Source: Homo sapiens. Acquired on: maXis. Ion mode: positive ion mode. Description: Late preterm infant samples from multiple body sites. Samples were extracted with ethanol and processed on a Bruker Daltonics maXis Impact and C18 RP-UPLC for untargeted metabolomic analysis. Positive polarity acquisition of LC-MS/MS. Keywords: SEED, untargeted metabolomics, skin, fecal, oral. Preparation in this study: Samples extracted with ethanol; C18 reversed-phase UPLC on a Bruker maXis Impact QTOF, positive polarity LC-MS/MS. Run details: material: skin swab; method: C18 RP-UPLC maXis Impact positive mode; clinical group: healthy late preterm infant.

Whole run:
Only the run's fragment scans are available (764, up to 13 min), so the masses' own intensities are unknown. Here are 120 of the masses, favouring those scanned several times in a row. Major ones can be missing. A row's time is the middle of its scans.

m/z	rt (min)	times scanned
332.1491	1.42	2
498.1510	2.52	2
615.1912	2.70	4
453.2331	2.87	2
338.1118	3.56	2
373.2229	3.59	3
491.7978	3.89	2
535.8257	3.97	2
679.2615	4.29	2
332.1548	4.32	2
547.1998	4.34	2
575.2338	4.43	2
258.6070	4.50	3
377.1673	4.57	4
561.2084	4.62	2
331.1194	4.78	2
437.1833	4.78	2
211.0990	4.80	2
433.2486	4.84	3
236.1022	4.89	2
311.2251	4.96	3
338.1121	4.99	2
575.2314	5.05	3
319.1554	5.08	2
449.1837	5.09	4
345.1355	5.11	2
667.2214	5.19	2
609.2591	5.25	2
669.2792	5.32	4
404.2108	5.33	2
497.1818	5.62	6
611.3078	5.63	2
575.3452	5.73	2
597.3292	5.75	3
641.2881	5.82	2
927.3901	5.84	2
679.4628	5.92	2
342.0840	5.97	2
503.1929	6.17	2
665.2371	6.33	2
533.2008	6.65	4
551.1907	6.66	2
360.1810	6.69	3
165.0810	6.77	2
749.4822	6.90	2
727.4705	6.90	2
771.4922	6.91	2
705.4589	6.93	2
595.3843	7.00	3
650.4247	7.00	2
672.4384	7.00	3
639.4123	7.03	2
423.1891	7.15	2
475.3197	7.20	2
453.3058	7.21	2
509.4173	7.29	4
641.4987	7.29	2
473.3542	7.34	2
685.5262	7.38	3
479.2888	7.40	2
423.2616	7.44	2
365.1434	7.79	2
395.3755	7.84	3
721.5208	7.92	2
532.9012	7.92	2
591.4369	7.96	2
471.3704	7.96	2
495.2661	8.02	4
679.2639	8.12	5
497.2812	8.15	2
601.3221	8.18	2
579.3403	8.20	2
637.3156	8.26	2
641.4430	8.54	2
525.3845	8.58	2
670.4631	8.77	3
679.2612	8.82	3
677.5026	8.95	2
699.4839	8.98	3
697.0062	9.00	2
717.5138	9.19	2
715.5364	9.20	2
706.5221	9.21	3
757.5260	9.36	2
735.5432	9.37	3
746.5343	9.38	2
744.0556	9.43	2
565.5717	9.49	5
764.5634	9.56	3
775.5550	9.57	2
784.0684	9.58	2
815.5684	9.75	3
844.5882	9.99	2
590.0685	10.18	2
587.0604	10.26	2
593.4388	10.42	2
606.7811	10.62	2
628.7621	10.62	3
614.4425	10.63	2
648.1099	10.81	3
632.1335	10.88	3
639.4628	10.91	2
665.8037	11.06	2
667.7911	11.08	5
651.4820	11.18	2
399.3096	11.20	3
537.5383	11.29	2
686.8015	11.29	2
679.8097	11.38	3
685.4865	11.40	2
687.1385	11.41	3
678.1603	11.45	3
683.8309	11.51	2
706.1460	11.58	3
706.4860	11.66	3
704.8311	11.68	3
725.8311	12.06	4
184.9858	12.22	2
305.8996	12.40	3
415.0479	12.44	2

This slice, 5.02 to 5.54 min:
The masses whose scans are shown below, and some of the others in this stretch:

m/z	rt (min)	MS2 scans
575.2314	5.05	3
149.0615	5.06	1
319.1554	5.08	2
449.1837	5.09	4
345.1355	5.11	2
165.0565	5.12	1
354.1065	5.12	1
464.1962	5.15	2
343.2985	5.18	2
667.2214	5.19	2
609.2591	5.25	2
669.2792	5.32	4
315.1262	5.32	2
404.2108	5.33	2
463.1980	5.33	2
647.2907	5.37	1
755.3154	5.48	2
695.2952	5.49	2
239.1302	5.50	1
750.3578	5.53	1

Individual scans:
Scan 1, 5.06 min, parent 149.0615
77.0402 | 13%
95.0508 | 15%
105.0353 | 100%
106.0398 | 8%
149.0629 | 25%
The ion is C9H9O2+. This scan alone may not settle the call.
Peak assignments:
  77.0402: C6H5+
  95.0508: C6H7O+
  105.0353: C7H5O+
Possible structures (probability):
  22% 2-Hydroxyethyl benzoate, O=C(OCCO)c1ccccc1 as [M+H-H2O]+
  15% Vinyl benzoate, C=COC(=O)c1ccccc1 as [M+H]+
  63% not listed

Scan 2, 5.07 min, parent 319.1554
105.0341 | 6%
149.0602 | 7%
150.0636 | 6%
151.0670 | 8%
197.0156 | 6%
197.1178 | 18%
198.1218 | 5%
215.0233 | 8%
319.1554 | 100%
Ion C16H24NaO5+, likely [M+Na]+ of C16H24O5; structure open. This scan alone may not settle the call.
Peak assignments:
  105.0341: C7H5O+
  149.0602: C9H9O2+
  197.1178: C11H17O3+
  319.1554: C16H24NaO5+ (precursor)
Possible structures for C16H24O5 [M+Na]+ (probability):
  9% 2-[2-(2-propoxyethoxy)ethoxy]ethyl benzoate, CCCOCCOCCOCCOC(=O)c1ccccc1 (in silico)
  9% 2-[2-(2-propan-2-yloxyethoxy)ethoxy]ethyl benzoate, CC(C)OCCOCCOCCOC(=O)c1ccccc1
  82% not listed

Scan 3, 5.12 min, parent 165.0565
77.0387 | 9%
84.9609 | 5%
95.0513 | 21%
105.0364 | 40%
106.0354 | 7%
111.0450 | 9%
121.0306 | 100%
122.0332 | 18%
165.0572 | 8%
Ion formula probably C9H9O3+. This scan alone may not settle the call. Some main peaks are unassigned, so the spectrum may be mixed.

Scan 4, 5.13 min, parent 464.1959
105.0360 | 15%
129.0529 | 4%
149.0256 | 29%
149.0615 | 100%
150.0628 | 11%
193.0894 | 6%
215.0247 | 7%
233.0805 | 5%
The ion is C23H30NO9+.
Peak assignments:
  149.0615: C9H9O2+
  233.0805: C13H13O4+

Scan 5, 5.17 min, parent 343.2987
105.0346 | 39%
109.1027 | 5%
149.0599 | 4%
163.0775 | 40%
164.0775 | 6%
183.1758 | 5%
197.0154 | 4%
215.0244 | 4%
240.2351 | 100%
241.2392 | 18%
The ion is C19H39N2O3+.
Peak assignments:
  105.0346: C7H5O+
  109.1027: C8H13+
  149.0599: C9H9O2+
  163.0775: C10H11O2+
  183.1758: C12H23O+
  240.2351: C15H30NO+

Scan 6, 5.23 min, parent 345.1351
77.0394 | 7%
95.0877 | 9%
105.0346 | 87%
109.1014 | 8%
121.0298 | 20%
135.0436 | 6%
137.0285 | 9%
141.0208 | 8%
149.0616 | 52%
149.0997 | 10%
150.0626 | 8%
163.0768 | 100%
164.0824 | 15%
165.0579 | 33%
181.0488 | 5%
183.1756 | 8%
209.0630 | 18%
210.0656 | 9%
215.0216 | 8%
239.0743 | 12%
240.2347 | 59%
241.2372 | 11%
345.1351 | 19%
Ion C19H21O6+, likely [M+H]+ of C19H20O6; structure open.
Peak assignments:
  77.0394: C6H5+
  105.0346: C7H5O+
  109.1014: C8H13+
  121.0298: C7H5O2+
  135.0436: C8H7O2+
  149.0616: C9H9O2+
  163.0768: C10H11O2+
  181.0488: C9H9O4+
  345.1351: C19H21O6+ (precursor)

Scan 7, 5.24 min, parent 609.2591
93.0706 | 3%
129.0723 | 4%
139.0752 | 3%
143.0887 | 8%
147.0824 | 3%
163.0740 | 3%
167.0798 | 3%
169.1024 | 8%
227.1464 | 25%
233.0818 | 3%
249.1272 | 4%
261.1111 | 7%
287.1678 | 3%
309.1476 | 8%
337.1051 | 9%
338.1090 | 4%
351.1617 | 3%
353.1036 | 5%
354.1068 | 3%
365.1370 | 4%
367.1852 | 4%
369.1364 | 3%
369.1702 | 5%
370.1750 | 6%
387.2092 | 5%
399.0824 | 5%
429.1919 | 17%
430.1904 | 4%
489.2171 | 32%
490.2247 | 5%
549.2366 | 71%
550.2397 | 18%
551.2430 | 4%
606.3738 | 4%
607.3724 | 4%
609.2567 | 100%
Ion C28H42NaO13+, likely [M+Na]+ of C28H42O13; structure open. This scan alone may not settle the call.
Peak assignments:
  93.0706: C7H9+
  139.0752: C8H11O2+
  147.0824: C10H11O+
  169.1024: C13H13+
  233.0818: C13H13O4+
  287.1678: C18H23O3+
  353.1036: C11H22NaO11+
  367.1852: C21H28NaO4+
  369.1702: C20H26NaO5+
  429.1919: C22H30NaO7+
  489.2171: C26H33O9+
  609.2567: C28H42NaO13+ (precursor)

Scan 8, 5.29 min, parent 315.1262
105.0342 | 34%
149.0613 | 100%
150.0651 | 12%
Likely Diethylene glycol dibenzoate, O=C(OCCOCCOC(=O)c1ccccc1)c1ccccc1 or a close isomer (C18H18O5, [M+H]+).
Peak assignments:
  105.0342: C7H5O+
  149.0613: C9H9O2+
Possible structures for C18H18O5 [M+H]+ (probability):
  48% Diethylene glycol dibenzoate, O=C(OCCOCCOC(=O)c1ccccc1)c1ccccc1
  52% not listed

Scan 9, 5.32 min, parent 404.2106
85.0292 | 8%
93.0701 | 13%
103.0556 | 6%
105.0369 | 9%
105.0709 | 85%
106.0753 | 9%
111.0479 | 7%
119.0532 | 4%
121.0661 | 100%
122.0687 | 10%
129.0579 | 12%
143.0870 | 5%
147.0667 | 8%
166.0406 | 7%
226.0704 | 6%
Ion C22H30NO6+, likely [M+NH4]+ of C22H26O6; structure open.
Peak assignments:
  85.0292: C4H5O2+
  93.0701: C7H9+
  103.0556: C8H7+
  105.0709: C8H9+
  121.0661: C8H9O+
  143.0870: C11H11+
  147.0667: C6H11O4+
  226.0704: C10H12NO5+
Possible structures for C22H26O6 [M+NH4]+ (probability):
  47% Cc1ccc(C2OC3COC(c4ccc(C)cc4)OC3C(C(O)CO)O2)cc1
  9% Cc1ccc(C2OCC(C(O)C(O)C3COC(c4ccc(C)cc4)O3)O2)cc1
  4% Cc1ccccc1C1OC2COC(c3ccccc3C)OC2C(C(O)CO)O1
  3% Cc1ccc(C2OCC(C3OC(c4ccc(C)cc4)OC3C(O)CO)O2)cc1
  37% not listed

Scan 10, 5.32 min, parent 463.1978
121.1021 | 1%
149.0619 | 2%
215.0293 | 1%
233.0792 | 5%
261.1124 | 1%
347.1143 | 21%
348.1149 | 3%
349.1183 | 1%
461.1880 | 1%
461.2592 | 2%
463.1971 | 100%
Ion formula probably C22H32NaO9+.
Peak assignments:
  121.1021: C9H13+
  149.0619: C9H9O2+
  215.0293: C10H8NaO4+
  347.1143: C16H20NaO7+
  463.1971: C22H32NaO9+ (precursor)

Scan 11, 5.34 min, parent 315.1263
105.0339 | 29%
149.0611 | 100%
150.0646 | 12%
Likely Diethylene glycol dibenzoate, O=C(OCCOCCOC(=O)c1ccccc1)c1ccccc1 or a close isomer (C18H18O5, [M+H]+).
Peak assignments:
  105.0339: C7H5O+
  149.0611: C9H9O2+
Possible structures for C18H18O5 [M+H]+ (probability):
  48% Diethylene glycol dibenzoate, O=C(OCCOCCOC(=O)c1ccccc1)c1ccccc1
  52% not listed

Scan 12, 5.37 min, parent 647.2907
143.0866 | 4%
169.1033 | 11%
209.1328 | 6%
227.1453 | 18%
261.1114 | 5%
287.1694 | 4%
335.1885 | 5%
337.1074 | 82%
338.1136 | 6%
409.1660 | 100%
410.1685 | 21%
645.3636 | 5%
Ion formula probably C30H47O15+. Another ion of the same compound would help confirm this. Some main peaks are unassigned, so the spectrum may be mixed.

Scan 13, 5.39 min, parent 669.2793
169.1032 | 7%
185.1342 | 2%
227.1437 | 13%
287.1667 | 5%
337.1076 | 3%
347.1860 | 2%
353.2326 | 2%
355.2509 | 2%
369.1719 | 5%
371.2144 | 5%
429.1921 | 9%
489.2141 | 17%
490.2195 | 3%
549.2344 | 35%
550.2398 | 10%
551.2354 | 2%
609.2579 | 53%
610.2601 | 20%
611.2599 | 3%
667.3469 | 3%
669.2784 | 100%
Ion formula probably C30H46NaO15+.
Peak assignments:
  169.1032: C13H13+
  185.1342: C14H17+
  287.1667: C18H23O3+
  355.2509: C20H35O5+
  429.1921: C22H30NaO7+
  489.2141: C24H34NaO9+
  669.2784: C30H46NaO15+ (precursor)

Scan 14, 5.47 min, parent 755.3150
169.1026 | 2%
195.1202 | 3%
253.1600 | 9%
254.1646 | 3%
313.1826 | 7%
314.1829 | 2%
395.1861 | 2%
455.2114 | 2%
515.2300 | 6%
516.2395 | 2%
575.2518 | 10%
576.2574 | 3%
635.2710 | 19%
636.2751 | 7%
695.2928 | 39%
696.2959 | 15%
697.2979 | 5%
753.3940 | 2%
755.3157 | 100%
Ion formula probably C34H52NaO17+.
Peak assignments:
  169.1026: C13H13+
  253.1600: C18H21O+
  755.3157: C34H52NaO17+ (precursor)

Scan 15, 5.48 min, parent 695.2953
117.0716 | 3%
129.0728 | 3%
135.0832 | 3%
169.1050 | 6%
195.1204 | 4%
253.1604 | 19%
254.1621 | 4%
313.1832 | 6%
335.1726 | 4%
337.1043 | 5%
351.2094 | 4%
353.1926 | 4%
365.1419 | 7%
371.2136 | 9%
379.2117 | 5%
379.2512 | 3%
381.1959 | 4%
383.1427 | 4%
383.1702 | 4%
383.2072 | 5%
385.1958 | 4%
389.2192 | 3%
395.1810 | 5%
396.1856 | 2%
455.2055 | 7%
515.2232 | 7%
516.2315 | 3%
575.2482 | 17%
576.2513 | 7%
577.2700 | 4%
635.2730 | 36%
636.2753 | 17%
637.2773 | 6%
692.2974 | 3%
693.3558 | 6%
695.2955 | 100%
Ion C32H48NaO15+, likely [M+Na]+ of C32H48O15; structure open. This scan alone may not settle the call.
Peak assignments:
  117.0716: C9H9+
  253.1604: C18H21O+
  335.1726: C15H27O8+
  379.2512: C22H35O5+
  381.1959: C20H29O7+
  383.1427: C20H24NaO6+
  385.1958: C21H30NaO5+
  395.1810: C22H28NaO5+
  515.2232: C26H36NaO9+
  577.2700: C30H41O11+
  695.2955: C32H48NaO15+ (precursor)

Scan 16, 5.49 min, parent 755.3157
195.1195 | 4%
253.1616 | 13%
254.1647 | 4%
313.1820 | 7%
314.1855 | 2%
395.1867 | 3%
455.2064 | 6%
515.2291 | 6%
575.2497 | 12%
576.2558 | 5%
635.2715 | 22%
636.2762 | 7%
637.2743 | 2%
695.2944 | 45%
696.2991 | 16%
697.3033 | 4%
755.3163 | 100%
Ion formula probably C34H52NaO17+.
Peak assignments:
  195.1195: C15H15+
  253.1616: C18H21O+
  313.1820: C20H25O3+
  575.2497: C28H40NaO11+
  755.3163: C34H52NaO17+ (precursor)

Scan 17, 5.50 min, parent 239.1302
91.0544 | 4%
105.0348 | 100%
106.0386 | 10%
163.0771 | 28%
Ion C13H19O4+, likely [M+H]+ of C13H18O4; structure open. Likely class: Benzene and substituted derivatives.
Peak assignments:
  91.0544: C7H7+
  105.0348: C7H5O+
  163.0771: C10H11O2+
Possible structures for C13H18O4 [M+H]+ (probability):
  8% 1-(2-hydroxypropoxy)propan-2-yl benzoate, CC(O)COCC(C)OC(=O)c1ccccc1
  6% 2-(2-hydroxypropoxy)propyl benzoate, CC(O)COC(C)COC(=O)c1ccccc1
  6% 3-(3-hydroxypropoxy)propyl benzoate, O=C(OCCCOCCCO)c1ccccc1
  3% 1-(1-hydroxypropan-2-yloxy)propan-2-yl benzoate, CC(CO)OCC(C)OC(=O)c1ccccc1
  3% 2-(1-hydroxypropan-2-yloxy)propyl benzoate, CC(CO)OC(C)COC(=O)c1ccccc1
  74% not listed

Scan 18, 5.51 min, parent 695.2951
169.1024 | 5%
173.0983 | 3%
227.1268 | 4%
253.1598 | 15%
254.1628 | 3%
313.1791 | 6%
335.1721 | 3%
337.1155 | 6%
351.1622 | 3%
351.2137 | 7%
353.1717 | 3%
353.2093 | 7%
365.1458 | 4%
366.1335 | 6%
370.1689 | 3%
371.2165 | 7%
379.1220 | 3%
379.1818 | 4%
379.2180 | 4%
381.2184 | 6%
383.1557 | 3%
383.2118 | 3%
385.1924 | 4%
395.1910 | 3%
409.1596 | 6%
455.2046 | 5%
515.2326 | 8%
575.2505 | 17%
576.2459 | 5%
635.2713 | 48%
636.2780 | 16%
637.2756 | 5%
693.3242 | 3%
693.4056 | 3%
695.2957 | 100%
Ion formula probably C32H48NaO15+. This scan alone may not settle the call.
Peak assignments:
  169.1024: C13H13+
  173.0983: C12H13O+
  253.1598: C18H21O+
  337.1155: C13H21O10+
  371.2165: C21H32NaO4+
  455.2046: C24H32NaO7+
  695.2957: C32H48NaO15+ (precursor)

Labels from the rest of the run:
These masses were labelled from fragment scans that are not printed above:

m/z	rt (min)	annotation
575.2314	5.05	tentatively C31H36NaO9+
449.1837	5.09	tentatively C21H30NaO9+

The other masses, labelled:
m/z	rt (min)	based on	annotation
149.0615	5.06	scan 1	probably C9H9O2+
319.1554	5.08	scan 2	probably C16H24O5 [M+Na]+
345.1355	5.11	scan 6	probably C19H20O6 [M+H]+
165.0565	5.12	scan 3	tentatively C9H9O3+ (the spectrum may be mixed)
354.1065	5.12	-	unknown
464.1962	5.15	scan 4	C23H30NO9+
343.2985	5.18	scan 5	C19H39N2O3+
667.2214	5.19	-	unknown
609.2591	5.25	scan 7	probably C28H42O13 [M+Na]+
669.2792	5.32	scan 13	tentatively C30H46NaO15+
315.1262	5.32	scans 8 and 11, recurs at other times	likely Diethylene glycol dibenzoate or an isomer, C18H18O5 [M+H]+, usually a lab contaminant (perhaps background, or a peak's tail)
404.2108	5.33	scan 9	probably C22H26O6 [M+NH4]+
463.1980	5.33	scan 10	tentatively C22H32NaO9+
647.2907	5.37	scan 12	tentatively C30H47O15+ (the spectrum may be mixed)
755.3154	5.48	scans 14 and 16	tentatively C34H52NaO17+
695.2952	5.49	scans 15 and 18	probably C32H48O15 [M+Na]+
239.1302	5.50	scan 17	probably C13H18O4 [M+H]+
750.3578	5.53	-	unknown